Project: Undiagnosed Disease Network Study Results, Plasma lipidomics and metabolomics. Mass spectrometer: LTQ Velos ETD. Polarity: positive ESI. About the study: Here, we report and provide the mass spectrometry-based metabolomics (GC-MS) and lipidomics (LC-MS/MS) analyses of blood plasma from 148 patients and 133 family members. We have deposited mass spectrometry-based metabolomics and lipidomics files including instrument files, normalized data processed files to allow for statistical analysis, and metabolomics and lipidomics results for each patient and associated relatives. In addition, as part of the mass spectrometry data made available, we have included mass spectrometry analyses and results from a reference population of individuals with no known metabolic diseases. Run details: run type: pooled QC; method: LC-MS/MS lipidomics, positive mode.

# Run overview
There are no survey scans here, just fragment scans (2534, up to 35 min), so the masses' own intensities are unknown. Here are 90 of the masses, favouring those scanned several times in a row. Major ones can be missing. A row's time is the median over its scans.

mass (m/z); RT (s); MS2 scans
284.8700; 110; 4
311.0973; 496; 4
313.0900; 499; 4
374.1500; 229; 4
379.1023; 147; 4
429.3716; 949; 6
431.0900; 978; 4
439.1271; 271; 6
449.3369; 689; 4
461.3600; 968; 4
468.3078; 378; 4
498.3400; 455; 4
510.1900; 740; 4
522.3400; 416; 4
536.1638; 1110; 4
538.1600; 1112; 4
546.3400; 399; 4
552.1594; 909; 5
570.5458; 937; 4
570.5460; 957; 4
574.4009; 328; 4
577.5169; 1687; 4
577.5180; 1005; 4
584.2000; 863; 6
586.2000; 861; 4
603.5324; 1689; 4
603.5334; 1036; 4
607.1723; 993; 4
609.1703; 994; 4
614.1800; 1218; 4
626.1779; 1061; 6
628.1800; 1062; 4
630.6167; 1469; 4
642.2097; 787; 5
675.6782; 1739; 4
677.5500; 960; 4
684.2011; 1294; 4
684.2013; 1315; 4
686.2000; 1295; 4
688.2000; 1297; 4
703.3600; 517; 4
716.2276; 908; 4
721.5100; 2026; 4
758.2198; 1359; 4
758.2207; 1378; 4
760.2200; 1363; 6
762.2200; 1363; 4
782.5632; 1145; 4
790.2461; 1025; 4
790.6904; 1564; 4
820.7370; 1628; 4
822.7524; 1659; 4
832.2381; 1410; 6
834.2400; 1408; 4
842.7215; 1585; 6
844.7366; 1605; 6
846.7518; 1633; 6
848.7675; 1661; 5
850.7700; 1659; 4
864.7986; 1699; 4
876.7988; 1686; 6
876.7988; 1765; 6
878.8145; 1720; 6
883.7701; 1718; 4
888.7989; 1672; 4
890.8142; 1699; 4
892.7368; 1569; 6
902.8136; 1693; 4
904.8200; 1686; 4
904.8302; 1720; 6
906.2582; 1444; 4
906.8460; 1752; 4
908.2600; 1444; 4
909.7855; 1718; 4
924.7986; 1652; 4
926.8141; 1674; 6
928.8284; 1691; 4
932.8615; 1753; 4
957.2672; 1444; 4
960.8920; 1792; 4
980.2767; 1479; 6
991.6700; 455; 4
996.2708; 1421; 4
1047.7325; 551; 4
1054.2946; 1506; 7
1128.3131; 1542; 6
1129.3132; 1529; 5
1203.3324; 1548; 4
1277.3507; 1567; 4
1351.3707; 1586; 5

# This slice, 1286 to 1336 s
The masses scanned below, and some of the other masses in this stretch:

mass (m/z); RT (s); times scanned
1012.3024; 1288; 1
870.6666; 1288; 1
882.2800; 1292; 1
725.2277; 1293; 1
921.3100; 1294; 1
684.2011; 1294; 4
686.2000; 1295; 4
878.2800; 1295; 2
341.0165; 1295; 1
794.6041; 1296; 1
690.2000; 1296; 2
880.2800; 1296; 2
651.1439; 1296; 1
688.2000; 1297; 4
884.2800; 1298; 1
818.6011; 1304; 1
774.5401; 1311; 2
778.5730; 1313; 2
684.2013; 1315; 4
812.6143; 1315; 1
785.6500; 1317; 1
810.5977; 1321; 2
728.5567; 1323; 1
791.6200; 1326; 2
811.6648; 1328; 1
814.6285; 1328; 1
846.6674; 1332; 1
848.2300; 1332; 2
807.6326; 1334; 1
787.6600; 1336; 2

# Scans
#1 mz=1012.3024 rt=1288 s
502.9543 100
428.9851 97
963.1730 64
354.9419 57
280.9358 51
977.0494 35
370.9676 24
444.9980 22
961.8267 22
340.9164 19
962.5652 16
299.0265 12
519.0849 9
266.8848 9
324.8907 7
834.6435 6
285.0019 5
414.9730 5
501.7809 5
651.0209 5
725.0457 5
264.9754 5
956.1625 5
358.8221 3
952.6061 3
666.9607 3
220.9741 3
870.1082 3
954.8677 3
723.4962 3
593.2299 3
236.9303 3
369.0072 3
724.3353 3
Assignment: Reads as siloxane background ion. This scan alone may not settle the call.

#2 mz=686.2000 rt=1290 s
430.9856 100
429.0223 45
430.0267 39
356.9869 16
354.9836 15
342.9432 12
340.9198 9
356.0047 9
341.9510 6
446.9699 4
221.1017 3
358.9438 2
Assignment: Reads as siloxane background ion. This scan alone may not settle the call.

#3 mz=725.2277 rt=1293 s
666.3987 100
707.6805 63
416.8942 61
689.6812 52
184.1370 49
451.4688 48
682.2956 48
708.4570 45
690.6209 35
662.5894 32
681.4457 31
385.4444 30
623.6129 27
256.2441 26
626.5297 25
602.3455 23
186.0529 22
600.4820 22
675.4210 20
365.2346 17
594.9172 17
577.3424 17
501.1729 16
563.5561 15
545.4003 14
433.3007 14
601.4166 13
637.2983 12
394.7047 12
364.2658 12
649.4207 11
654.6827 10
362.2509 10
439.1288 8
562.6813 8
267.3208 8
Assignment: Best ion formula, uncertain: C33H41O18+. This scan alone may not settle the call. Some main peaks are unassigned, so the spectrum may be mixed.

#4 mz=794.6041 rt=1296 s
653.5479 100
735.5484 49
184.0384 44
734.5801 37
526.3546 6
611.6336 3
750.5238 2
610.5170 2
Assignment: Ion C46H85NO7P+, likely [M+H]+ of C46H84NO7P; structure open.
Peaks: 184.0384 C11H6NO2+

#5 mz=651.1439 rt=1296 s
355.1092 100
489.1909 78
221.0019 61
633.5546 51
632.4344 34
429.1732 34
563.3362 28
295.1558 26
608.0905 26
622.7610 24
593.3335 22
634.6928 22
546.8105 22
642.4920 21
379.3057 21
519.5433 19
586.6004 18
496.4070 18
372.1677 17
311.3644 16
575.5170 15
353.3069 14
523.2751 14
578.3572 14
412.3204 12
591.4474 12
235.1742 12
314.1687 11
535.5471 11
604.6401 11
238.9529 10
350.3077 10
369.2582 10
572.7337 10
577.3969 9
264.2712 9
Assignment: Reads as siloxane background ion. This scan alone may not settle the call.

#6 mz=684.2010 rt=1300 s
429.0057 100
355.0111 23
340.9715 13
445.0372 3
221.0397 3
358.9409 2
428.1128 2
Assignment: Reads as siloxane background ion. This scan alone may not settle the call.

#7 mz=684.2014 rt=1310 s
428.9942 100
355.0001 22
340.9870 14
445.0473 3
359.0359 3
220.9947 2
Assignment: Reads as siloxane background ion. This scan alone may not settle the call.

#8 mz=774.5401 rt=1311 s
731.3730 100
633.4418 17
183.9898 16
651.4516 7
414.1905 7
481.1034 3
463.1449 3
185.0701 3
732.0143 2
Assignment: Best ion formula, uncertain: C43H78NNaO7P+. This scan alone may not settle the call. Some main peaks are unassigned, so the spectrum may be mixed.

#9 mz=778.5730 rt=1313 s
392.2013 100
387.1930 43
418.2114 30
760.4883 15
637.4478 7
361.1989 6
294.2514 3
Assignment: Ion formula C45H81NO7P+; adduct and structure open. This scan alone may not settle the call.

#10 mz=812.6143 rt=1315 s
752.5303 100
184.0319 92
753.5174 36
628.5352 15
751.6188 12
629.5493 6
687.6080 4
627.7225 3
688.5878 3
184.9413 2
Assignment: Best ion formula, uncertain: C46H87NO8P+. This scan alone may not settle the call.

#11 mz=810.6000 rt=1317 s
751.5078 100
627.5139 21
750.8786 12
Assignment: Best ion formula, uncertain: C46H85NO8P+.

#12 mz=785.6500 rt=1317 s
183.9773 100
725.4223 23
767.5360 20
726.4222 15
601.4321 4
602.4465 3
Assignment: Best ion formula, uncertain: C45H90N2O6P+. Some main peaks are unassigned, so the spectrum may be mixed.

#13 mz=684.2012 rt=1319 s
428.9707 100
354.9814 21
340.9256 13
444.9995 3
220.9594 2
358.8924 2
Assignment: Reads as siloxane background ion. This scan alone may not settle the call.

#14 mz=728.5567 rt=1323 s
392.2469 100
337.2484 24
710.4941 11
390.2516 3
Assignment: Best ion formula, uncertain: C41H79NO7P+. This scan alone may not settle the call.
Peaks: 392.2469 C23H37O3P+•

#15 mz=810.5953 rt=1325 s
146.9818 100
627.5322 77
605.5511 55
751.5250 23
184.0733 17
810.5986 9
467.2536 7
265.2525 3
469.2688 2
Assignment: Ion formula C44H86NNaO8P+; adduct and structure open. This scan alone may not settle the call.
Peaks: 146.9818 C2H5NaO4P+; 467.2536 C23H41NaO6P+; 605.5511 C39H73O4+; 751.5250 C41H77NaO8P+ loss of C3H9N; 810.5986 C44H86NNaO8P+ (precursor)

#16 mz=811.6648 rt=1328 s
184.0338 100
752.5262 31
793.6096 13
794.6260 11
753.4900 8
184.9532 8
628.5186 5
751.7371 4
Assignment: Best ion formula, uncertain: C47H92N2O6P+. This scan alone may not settle the call. Some main peaks are unassigned, so the spectrum may be mixed.

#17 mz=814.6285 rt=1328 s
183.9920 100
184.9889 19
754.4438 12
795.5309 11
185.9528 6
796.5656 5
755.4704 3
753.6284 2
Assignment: Ion formula C46H89NO8P+; adduct and structure open. This scan alone may not settle the call.
Peaks: 183.9920 C7H5O4P+•

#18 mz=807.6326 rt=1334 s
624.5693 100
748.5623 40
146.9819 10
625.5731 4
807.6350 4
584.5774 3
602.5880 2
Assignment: A weak lead: SM 40:2;O2, C45H89N2O6P, [M+Na]+.
Peaks: 146.9819 C2H5NaO4P+; 748.5623 C42H80NNaO6P+ loss of C3H9N; 807.6350 C45H89N2NaO6P+ (precursor)

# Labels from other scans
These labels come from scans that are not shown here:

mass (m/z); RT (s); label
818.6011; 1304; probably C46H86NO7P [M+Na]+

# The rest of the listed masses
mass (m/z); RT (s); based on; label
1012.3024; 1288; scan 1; probably a siloxane background ion
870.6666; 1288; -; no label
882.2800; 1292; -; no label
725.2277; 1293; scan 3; tentatively C33H41O18+ (the spectrum may be mixed)
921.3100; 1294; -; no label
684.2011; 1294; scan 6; probably a siloxane background ion
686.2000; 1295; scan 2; probably a siloxane background ion
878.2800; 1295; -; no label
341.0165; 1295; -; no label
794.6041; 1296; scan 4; probably C46H84NO7P [M+H]+
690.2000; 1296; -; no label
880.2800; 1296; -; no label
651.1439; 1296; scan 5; probably a siloxane background ion
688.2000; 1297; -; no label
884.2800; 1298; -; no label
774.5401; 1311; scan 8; tentatively C43H78NNaO7P+ (the spectrum may be mixed)
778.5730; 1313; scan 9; probably C45H81NO7P+
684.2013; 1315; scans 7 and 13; probably a siloxane background ion
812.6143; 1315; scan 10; tentatively C46H87NO8P+
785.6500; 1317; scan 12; tentatively C45H90N2O6P+ (the spectrum may be mixed)
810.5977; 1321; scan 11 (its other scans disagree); tentatively C46H85NO8P+
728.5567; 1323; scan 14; tentatively C41H79NO7P+
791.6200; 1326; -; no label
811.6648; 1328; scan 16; tentatively C47H92N2O6P+ (the spectrum may be mixed)
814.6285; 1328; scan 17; probably C46H89NO8P+
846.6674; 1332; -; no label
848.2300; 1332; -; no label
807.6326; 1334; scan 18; tentatively SM 40:2;O2, C45H89N2O6P [M+Na]+
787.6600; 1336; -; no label